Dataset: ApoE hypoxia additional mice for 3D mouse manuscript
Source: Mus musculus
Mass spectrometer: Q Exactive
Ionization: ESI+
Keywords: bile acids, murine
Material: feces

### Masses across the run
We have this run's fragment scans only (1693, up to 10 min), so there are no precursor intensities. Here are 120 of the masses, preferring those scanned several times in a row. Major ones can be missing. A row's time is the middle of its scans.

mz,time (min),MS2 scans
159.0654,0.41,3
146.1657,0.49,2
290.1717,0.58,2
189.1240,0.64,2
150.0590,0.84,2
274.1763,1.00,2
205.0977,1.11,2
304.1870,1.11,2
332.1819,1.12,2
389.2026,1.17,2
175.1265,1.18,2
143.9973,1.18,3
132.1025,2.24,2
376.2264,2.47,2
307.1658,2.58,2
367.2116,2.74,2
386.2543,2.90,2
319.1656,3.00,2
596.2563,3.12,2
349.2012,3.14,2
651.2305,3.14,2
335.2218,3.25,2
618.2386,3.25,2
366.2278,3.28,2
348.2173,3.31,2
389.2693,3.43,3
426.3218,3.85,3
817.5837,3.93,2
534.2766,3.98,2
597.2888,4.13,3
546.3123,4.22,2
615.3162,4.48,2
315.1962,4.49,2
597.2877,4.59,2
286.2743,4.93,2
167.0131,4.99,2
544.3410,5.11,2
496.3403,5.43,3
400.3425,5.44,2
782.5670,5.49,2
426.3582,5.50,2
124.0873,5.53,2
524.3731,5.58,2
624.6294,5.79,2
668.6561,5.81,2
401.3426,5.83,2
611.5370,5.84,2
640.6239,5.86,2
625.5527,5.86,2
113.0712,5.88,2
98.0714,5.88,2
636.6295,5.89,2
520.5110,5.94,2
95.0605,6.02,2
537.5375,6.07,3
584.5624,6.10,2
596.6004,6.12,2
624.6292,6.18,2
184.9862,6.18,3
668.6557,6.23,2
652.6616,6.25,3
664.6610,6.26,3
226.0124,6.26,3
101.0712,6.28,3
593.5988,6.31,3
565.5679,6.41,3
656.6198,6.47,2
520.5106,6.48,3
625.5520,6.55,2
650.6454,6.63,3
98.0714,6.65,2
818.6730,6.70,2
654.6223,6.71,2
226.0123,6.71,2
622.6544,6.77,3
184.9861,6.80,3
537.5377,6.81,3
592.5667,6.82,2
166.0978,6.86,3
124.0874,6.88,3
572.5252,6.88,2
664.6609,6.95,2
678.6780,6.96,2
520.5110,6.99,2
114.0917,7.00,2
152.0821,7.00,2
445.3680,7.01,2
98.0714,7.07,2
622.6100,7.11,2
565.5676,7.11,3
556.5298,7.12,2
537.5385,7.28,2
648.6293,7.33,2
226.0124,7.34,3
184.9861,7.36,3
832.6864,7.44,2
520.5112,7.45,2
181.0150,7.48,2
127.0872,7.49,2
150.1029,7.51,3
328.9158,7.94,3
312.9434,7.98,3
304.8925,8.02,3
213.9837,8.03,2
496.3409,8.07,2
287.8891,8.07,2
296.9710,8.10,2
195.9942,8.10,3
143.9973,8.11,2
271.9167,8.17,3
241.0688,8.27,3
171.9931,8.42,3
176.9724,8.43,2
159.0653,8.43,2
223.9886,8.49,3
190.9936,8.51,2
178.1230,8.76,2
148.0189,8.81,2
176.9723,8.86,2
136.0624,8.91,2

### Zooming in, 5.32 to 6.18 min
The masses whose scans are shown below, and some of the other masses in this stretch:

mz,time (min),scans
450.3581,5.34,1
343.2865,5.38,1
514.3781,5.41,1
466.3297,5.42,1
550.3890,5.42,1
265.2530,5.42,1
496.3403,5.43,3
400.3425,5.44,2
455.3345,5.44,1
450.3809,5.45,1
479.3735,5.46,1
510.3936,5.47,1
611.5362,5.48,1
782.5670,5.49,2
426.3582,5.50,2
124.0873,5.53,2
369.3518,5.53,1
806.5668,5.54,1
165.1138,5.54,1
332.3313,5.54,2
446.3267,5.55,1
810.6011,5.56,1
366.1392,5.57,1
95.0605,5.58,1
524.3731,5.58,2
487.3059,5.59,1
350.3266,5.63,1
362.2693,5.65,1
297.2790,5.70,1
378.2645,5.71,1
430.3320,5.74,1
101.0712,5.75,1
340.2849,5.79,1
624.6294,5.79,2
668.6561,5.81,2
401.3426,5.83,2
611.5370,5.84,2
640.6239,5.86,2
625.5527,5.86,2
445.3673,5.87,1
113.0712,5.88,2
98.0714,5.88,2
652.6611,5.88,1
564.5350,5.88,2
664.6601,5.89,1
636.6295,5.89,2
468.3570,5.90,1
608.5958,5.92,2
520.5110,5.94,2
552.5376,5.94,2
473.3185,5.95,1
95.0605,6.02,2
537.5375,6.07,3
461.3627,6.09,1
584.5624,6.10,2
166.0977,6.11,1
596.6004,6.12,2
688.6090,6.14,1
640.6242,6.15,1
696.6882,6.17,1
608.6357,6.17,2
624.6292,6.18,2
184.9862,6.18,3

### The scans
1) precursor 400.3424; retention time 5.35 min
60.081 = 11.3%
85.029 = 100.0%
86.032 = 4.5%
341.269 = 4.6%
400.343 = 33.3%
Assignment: The ion is C23H46NO4+. Class: Fatty Acyls.
Peak formulas, by exact mass:
m/z 60.081 C3H10N+
m/z 85.029 C4H5O2+
m/z 341.269 C20H37O4+
m/z 400.343 C23H46NO4+ (precursor)

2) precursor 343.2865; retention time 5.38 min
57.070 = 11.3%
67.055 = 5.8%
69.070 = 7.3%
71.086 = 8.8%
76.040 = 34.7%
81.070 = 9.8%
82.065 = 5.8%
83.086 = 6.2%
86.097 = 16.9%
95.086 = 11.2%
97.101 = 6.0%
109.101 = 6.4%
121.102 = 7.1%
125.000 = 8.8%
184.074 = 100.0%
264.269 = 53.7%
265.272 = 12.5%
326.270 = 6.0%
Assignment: Fragments with one fitting formula: 121.102 C9H13+, 109.101 C8H13+, 97.101 C7H13+, 95.086 C7H11+, 86.097 C5H12N+, 83.086 C6H11+, 82.065 C5H8N+, 81.070 C6H9+, 76.040 C2H6NO2+, 71.086 C5H11+, 69.070 C5H9+, 67.055 C5H7+, 57.070 C4H9+. Formula: undetermined. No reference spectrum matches.

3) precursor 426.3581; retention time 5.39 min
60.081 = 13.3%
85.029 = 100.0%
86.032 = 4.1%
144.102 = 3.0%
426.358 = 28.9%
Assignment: The ion is C25H48NO4+. Class: Fatty Acyls.
Peak formulas, by exact mass:
m/z 60.081 C3H10N+
m/z 85.029 C4H5O2+
m/z 426.358 C25H48NO4+ (precursor)

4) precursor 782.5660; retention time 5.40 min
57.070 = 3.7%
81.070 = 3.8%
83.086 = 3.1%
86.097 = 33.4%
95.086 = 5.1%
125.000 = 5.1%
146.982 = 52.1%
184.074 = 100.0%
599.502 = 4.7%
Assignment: The ion is C42H82NNaO8P+. Class: Glycerophospholipids.
Peak formulas, by exact mass:
m/z 86.097 C5H12N+
m/z 95.086 C7H11+
m/z 146.982 C2H5NaO4P+
m/z 599.502 C37H68NaO4+

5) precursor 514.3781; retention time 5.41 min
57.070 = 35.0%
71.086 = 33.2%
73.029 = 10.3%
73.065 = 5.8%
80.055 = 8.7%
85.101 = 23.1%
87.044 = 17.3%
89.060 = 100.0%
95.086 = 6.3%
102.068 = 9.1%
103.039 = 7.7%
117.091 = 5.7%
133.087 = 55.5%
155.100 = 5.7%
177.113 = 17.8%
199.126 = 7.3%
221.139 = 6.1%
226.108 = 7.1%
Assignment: Fragments with one fitting formula: 133.087 C6H13O3+, 117.091 C6H13O2+, 103.039 C4H7O3+, 95.086 C7H11+, 89.060 C4H9O2+, 87.044 C4H7O2+, 85.101 C6H13+, 73.065 C4H9O+, 73.029 C3H5O2+, 71.086 C5H11+, 57.070 C4H9+. Possible markers: 133.087 (polyethylene glycol unit), 89.060 (polyethylene glycol unit). Formula: undetermined. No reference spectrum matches.

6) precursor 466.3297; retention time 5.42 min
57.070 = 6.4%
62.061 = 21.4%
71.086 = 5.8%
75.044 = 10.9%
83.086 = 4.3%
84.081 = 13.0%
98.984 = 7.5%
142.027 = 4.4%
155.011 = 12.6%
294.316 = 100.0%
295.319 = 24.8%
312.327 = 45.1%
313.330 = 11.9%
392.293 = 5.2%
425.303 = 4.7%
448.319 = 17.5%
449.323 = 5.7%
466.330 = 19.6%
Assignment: Likely formula C23H48NO6P ([M+H]+, ion C23H49NO6P+). Class: Glycerophospholipids.
Peak formulas, by exact mass:
m/z 57.070 C4H9+
m/z 62.061 C2H8NO+
m/z 71.086 C5H11+
m/z 75.044 C3H7O2+
m/z 83.086 C6H11+
m/z 84.081 C5H10N+
m/z 98.984 H4O4P+
m/z 142.027 C2H9NO4P+
m/z 155.011 C3H8O5P+
m/z 294.316 C20H40N+
m/z 312.327 C20H42NO+
m/z 392.293 C20H43NO4P+
m/z 425.303 C21H46O6P+
m/z 448.319 C23H47NO5P+
m/z 466.330 C23H49NO6P+ (precursor)
Structure candidates for C23H48NO6P [M+H]+, most likely first:
CCCCCCCCC=CCCCCCCCCNCCOP(=O)(O)OCC(O)CO (in silico), p=0.09
other, p=0.91

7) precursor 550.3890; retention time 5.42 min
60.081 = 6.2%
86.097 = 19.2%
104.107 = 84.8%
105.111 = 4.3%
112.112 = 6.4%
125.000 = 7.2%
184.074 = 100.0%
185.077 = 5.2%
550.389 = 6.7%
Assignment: LPC 20:1, C28H56NO7P, [M+H]+; lysophosphatidylcholine by its class-specific fragments.
Peak formulas, by exact mass:
m/z 60.081 C3H10N+
m/z 86.097 C5H12N+
m/z 104.107 C5H14NO+
m/z 112.112 C7H14N+
m/z 125.000 C2H6O4P+
m/z 184.074 C5H15NO4P+
m/z 550.389 C28H57NO7P+ (precursor)

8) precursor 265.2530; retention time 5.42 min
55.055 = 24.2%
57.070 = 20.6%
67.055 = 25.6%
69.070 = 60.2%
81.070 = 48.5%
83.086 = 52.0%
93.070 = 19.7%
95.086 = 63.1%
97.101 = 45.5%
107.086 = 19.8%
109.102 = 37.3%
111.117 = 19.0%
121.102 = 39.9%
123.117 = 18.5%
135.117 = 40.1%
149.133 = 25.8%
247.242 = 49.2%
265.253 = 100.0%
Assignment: The ion is C18H33O+. Class: Fatty Acyls.
Peak formulas, by exact mass:
m/z 55.055 C4H7+
m/z 57.070 C4H9+
m/z 67.055 C5H7+
m/z 69.070 C5H9+
m/z 81.070 C6H9+
m/z 83.086 C6H11+
m/z 93.070 C7H9+
m/z 95.086 C7H11+
m/z 97.101 C7H13+
m/z 107.086 C8H11+
m/z 109.102 C8H13+
m/z 111.117 C8H15+
m/z 121.102 C9H13+
m/z 123.117 C9H15+
m/z 135.117 C10H15+
m/z 149.133 C11H17+
m/z 247.242 C18H31+
m/z 265.253 C18H33O+ (precursor)

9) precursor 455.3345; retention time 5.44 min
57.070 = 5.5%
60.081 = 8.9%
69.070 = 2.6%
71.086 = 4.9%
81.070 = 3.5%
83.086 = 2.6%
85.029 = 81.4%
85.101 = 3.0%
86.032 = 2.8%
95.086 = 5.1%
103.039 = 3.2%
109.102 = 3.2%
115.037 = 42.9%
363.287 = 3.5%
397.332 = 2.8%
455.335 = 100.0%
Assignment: Likely formula C24H48O6 ([M+Na]+, ion C24H48NaO6+).
Peak formulas, by exact mass:
m/z 57.070 C4H9+
m/z 71.086 C5H11+
m/z 81.070 C6H9+
m/z 85.029 C4H5O2+
m/z 95.086 C7H11+
m/z 115.037 C3H8NaO3+
m/z 363.287 C21H40NaO3+
m/z 455.335 C24H48NaO6+ (precursor)

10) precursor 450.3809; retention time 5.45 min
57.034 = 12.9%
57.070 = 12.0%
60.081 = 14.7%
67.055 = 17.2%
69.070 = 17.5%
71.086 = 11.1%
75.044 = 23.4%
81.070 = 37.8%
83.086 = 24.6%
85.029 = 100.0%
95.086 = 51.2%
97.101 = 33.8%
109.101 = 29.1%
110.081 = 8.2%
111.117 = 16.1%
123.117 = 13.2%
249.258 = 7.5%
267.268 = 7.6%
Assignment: Comes out with scan 9, and the two masses fit one molecule, C24H48O6, as [M+Na]+ there and [M+NH4]+ here. So this ion is probably C24H52NO6+.
Peak formulas, by exact mass:
m/z 57.034 C3H5O+
m/z 57.070 C4H9+
m/z 67.055 C5H7+
m/z 69.070 C5H9+
m/z 71.086 C5H11+
m/z 75.044 C3H7O2+
m/z 81.070 C6H9+
m/z 83.086 C6H11+
m/z 85.029 C4H5O2+
m/z 95.086 C7H11+
m/z 97.101 C7H13+
m/z 109.101 C8H13+
m/z 111.117 C8H15+
m/z 123.117 C9H15+

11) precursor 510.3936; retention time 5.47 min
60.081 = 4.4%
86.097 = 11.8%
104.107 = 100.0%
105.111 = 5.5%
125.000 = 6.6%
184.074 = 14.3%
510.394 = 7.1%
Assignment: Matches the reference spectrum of LPC O-18:0: C26H56NO6P, ion [M+H]+. (ether lysophosphatidylcholine).
Peak formulas, by exact mass:
m/z 60.081 C3H10N+
m/z 86.097 C5H12N+
m/z 104.107 C5H14NO+
m/z 125.000 C2H6O4P+
m/z 184.074 C5H15NO4P+
m/z 510.394 C26H57NO6P+ (precursor)

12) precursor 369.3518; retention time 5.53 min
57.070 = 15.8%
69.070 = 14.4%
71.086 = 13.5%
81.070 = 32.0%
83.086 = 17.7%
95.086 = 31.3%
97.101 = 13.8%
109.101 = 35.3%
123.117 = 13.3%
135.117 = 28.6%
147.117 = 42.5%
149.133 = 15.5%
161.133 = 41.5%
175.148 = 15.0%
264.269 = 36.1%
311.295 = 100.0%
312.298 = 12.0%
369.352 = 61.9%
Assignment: The ion is C27H45+. Class: Steroids and steroid derivatives.
Peak formulas, by exact mass:
m/z 57.070 C4H9+
m/z 69.070 C5H9+
m/z 71.086 C5H11+
m/z 81.070 C6H9+
m/z 83.086 C6H11+
m/z 95.086 C7H11+
m/z 97.101 C7H13+
m/z 109.101 C8H13+
m/z 123.117 C9H15+
m/z 135.117 C10H15+
m/z 147.117 C11H15+
m/z 149.133 C11H17+
m/z 161.133 C12H17+
m/z 175.148 C13H19+
m/z 369.352 C27H45+ (precursor)

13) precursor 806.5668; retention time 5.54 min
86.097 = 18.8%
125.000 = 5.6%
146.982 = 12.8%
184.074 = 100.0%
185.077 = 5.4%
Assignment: [M+H]+ of PC 38:6, C46H80NO8P.
Peak formulas, by exact mass:
m/z 86.097 C5H12N+
m/z 125.000 C2H6O4P+
m/z 184.074 C5H15NO4P+

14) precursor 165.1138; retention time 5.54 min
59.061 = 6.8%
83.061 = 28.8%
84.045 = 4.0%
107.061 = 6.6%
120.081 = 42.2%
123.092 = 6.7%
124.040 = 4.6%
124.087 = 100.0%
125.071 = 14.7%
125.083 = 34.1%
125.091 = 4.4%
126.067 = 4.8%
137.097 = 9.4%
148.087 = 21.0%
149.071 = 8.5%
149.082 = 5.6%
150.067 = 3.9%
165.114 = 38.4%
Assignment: The ion is C8H13N4+.
Peak formulas, by exact mass:
m/z 59.061 C2H7N2+
m/z 83.061 C4H7N2+
m/z 107.061 C6H7N2+
m/z 123.092 C7H11N2+
m/z 124.087 C6H10N3+
m/z 125.083 C5H9N4+
m/z 148.087 C8H10N3+
m/z 149.082 C7H9N4+
m/z 165.114 C8H13N4+ (precursor)

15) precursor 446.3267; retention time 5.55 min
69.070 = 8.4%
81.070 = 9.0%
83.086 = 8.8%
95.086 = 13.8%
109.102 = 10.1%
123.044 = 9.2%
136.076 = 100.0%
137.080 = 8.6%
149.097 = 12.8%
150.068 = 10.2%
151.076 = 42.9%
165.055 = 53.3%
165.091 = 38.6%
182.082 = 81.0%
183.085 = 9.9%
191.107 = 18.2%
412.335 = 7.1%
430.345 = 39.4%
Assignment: FA 18:1 amide of tyrosine, C27H43NO4, [M+H]+ (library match). (N-acyl amide).
Peak formulas, by exact mass:
m/z 69.070 C5H9+
m/z 81.070 C6H9+
m/z 83.086 C6H11+
m/z 95.086 C7H11+
m/z 109.102 C8H13+
m/z 123.044 C7H7O2+
m/z 136.076 C8H10NO+
m/z 149.097 C10H13O+
m/z 151.076 C9H11O2+
m/z 165.055 C9H9O3+
m/z 165.091 C10H13O2+
m/z 182.082 C9H12NO3+
m/z 191.107 C12H15O2+

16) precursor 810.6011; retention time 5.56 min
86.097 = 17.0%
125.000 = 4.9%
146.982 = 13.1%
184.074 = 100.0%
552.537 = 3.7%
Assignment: Likely formula C46H84NO8P ([M+H]+, ion C46H85NO8P+). Class: Glycerophospholipids.
Peak formulas, by exact mass:
m/z 86.097 C5H12N+
m/z 125.000 C2H6O4P+
m/z 184.074 C5H15NO4P+

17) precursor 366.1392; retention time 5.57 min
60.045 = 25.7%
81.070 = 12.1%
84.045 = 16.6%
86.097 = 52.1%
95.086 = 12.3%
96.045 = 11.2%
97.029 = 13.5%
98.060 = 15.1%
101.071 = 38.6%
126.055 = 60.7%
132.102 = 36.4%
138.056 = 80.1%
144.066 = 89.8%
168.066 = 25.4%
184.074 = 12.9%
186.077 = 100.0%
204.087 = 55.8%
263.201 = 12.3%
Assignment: The ion is C14H24NO10+. Class: Organooxygen compounds.
Peak formulas, by exact mass:
m/z 60.045 C2H6NO+
m/z 81.070 C6H9+
m/z 84.045 C4H6NO+
m/z 86.097 C5H12N+
m/z 95.086 C7H11+
m/z 96.045 C5H6NO+
m/z 97.029 C5H5O2+
m/z 98.060 C5H8NO+
m/z 126.055 C6H8NO2+
m/z 132.102 C6H14NO2+
m/z 138.056 C7H8NO2+
m/z 144.066 C6H10NO3+
m/z 168.066 C8H10NO3+
m/z 186.077 C8H12NO4+
m/z 204.087 C8H14NO5+

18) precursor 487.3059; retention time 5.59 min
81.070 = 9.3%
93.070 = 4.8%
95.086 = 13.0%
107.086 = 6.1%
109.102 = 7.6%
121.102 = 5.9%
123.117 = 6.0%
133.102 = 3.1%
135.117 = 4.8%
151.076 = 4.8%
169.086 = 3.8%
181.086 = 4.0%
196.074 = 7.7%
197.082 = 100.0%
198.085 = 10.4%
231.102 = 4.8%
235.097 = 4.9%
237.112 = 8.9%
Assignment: The ion is C29H43O6+. Class: Prenol lipids.
Peak formulas, by exact mass:
m/z 81.070 C6H9+
m/z 93.070 C7H9+
m/z 95.086 C7H11+
m/z 107.086 C8H11+
m/z 109.102 C8H13+
m/z 121.102 C9H13+
m/z 123.117 C9H15+
m/z 135.117 C10H15+
m/z 151.076 C9H11O2+
m/z 181.086 C10H13O3+
m/z 197.082 C10H13O4+
m/z 231.102 C14H15O3+
m/z 235.097 C13H15O4+
m/z 237.112 C13H17O4+

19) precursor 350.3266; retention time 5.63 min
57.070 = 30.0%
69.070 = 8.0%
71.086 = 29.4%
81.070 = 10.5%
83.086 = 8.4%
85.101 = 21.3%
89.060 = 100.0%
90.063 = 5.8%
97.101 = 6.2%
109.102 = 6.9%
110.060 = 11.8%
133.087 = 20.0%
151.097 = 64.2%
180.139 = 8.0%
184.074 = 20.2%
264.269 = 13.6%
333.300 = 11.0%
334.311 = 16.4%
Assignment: [M+NH4]+ of C19H40O4; a weak lead is 2-[2-(2-tridecoxyethoxy)ethoxy]ethanol, CCCCCCCCCCCCCOCCOCCOCCO or something close to it. Class: Organooxygen compounds.
Peak formulas, by exact mass:
m/z 57.070 C4H9+
m/z 69.070 C5H9+
m/z 71.086 C5H11+
m/z 81.070 C6H9+
m/z 83.086 C6H11+
m/z 85.101 C6H13+
m/z 97.101 C7H13+
m/z 109.102 C8H13+
m/z 151.097 C6H15O4+
m/z 264.269 C18H34N+
m/z 333.300 C19H41O4+

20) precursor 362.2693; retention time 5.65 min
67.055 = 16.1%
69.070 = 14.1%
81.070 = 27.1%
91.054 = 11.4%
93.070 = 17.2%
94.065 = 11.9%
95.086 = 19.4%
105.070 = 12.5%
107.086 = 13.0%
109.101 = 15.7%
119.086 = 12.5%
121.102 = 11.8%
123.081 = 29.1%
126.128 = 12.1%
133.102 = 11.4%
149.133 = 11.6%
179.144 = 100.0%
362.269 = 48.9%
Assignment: The ion is C22H36NO3+.
Peak formulas, by exact mass:
m/z 67.055 C5H7+
m/z 69.070 C5H9+
m/z 81.070 C6H9+
m/z 91.054 C7H7+
m/z 93.070 C7H9+
m/z 94.065 C6H8N+
m/z 95.086 C7H11+
m/z 105.070 C8H9+
m/z 107.086 C8H11+
m/z 109.101 C8H13+
m/z 119.086 C9H11+
m/z 121.102 C9H13+
m/z 123.081 C8H11O+
m/z 126.128 C8H16N+
m/z 133.102 C10H13+
m/z 149.133 C11H17+
m/z 179.144 C12H19O+
m/z 362.269 C22H36NO3+ (precursor)

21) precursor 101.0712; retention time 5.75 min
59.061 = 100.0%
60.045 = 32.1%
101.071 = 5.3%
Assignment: Ion formula probably C4H9N2O+.
Peak formulas, by exact mass:
m/z 59.061 C2H7N2+
m/z 60.045 C2H6NO+
m/z 101.071 C4H9N2O+ (precursor)

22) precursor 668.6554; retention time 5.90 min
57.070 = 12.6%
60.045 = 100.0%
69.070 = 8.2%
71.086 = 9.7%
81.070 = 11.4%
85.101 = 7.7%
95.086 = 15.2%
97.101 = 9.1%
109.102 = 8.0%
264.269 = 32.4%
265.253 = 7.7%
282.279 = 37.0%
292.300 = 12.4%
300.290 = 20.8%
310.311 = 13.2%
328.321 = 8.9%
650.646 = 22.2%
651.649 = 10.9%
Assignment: Probably Cer 42:0;O3, C42H85NO4, as [M+H]+.
Peak formulas, by exact mass:
m/z 57.070 C4H9+
m/z 60.045 C2H6NO+
m/z 69.070 C5H9+
m/z 71.086 C5H11+
m/z 81.070 C6H9+
m/z 85.101 C6H13+
m/z 95.086 C7H11+
m/z 97.101 C7H13+
m/z 109.102 C8H13+
m/z 264.269 C18H34N+
m/z 265.253 C18H33O+
m/z 282.279 C18H36NO+
m/z 292.300 C20H38N+
m/z 300.290 C18H38NO2+
m/z 310.311 C20H40NO+
m/z 328.321 C20H42NO2+
m/z 650.646 C42H84NO3+

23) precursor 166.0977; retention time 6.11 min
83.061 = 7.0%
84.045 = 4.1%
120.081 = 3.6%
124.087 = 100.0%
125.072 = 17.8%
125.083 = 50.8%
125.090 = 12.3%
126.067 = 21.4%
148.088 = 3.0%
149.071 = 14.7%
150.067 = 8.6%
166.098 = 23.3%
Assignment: Likely formula C8H11N3O ([M+H]+, ion C8H12N3O+).
Peak formulas, by exact mass:
m/z 83.061 C4H7N2+
m/z 84.045 C4H6NO+
m/z 124.087 C6H10N3+
m/z 125.072 C6H9N2O+
m/z 126.067 C5H8N3O+
m/z 149.071 C8H9N2O+
m/z 150.067 C7H8N3O+
m/z 166.098 C8H12N3O+ (precursor)
Structure candidates for C8H11N3O [M+H]+, most likely first:
N-(2,5-dimethylpyrimidin-4-yl)acetamide, CC(=O)Nc1nc(C)ncc1C (in silico), p=0.09
CC(=O)Nc1cnc(C)nc1C (in silico), p=0.04
CC(=O)Nc1nc(C)cnc1C (in silico), p=0.04
other, p=0.83

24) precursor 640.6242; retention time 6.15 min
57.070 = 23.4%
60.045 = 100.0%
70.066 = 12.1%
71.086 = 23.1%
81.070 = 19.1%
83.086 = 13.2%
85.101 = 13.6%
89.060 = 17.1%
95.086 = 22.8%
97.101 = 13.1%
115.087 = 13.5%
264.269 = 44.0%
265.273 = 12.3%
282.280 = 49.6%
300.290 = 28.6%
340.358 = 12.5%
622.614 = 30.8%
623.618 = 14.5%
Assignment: Tentatively the lipid Cer 40:0;O3 (C40H81NO4, [M+H]+).
Peak formulas, by exact mass:
m/z 57.070 C4H9+
m/z 60.045 C2H6NO+
m/z 70.066 C4H8N+
m/z 71.086 C5H11+
m/z 81.070 C6H9+
m/z 83.086 C6H11+
m/z 85.101 C6H13+
m/z 95.086 C7H11+
m/z 97.101 C7H13+
m/z 264.269 C18H34N+
m/z 282.280 C18H36NO+
m/z 300.290 C18H38NO2+
m/z 340.358 C22H46NO+
m/z 622.614 C40H80NO3+

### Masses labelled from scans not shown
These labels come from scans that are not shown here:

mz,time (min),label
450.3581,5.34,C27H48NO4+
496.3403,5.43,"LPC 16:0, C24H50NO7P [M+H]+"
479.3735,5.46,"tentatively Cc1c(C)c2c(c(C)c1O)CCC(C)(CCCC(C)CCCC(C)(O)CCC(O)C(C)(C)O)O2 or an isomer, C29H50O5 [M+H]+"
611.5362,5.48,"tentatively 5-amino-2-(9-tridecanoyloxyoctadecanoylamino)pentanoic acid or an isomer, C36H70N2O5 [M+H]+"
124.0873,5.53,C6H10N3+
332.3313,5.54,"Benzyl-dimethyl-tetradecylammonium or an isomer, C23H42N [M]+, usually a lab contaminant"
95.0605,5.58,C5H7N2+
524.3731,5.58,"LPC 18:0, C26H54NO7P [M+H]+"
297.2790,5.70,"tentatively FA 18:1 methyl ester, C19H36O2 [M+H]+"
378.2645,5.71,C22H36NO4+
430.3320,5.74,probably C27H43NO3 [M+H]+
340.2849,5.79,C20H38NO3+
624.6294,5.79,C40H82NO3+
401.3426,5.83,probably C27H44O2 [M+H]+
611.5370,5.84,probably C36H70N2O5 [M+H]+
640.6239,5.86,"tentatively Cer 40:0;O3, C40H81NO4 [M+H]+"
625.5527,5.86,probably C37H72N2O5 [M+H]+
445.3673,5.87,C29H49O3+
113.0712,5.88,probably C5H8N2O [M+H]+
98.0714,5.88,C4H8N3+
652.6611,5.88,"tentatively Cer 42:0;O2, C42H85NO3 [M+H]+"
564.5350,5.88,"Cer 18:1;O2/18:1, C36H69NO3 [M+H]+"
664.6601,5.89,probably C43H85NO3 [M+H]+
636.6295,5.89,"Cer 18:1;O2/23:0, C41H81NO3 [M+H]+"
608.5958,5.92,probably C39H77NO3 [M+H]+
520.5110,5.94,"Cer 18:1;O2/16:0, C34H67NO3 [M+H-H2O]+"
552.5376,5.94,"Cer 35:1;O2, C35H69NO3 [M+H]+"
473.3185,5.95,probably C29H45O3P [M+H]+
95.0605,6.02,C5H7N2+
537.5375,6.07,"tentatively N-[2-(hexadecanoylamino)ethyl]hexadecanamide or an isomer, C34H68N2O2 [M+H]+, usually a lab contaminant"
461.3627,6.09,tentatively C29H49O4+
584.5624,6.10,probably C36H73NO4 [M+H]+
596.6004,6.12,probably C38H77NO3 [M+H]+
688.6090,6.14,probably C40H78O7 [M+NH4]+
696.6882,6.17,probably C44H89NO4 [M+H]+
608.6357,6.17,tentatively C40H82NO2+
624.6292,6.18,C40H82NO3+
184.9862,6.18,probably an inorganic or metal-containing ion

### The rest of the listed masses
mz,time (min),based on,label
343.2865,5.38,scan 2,no label
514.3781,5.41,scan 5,no label
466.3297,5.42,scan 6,probably C23H48NO6P [M+H]+
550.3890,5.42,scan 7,"LPC 20:1, C28H56NO7P [M+H]+"
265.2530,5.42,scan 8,C18H33O+
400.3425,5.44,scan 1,C23H46NO4+
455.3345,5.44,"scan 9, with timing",probably [M+Na]+ of the molecule that gives 450.3809 (C24H48O6)
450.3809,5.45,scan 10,probably C24H48O6 [M+NH4]+
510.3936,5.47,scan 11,"putatively LPC O-18:0, C26H56NO6P [M+H]+"
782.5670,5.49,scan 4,C42H82NNaO8P+
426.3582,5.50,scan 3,C25H48NO4+
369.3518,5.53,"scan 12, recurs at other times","C27H45+ (perhaps background, or a peak's tail)"
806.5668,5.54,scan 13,"PC 38:6, C46H80NO8P [M+H]+"
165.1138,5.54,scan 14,C8H13N4+
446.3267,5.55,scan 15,"putatively FA 18:1 amide of tyrosine, C27H43NO4 [M+H]+"
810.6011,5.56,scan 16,probably C46H84NO8P [M+H]+
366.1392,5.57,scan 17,C14H24NO10+
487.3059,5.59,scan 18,C29H43O6+
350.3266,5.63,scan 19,"tentatively 2-[2-(2-tridecoxyethoxy)ethoxy]ethanol or an isomer, C19H40O4 [M+NH4]+, usually a lab contaminant"
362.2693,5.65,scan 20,C22H36NO3+
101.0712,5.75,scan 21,tentatively C4H9N2O+
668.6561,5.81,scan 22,"likely Cer 42:0;O3, C42H85NO4 [M+H]+"
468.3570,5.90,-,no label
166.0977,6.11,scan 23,probably C8H11N3O [M+H]+
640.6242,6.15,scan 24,"tentatively Cer 40:0;O3, C40H81NO4 [M+H]+"

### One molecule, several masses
- At 5.45 min, 2 masses probably come from one molecule, C24H48O6: 450.3809 [M+NH4]+ and 455.3345 [M+Na]+.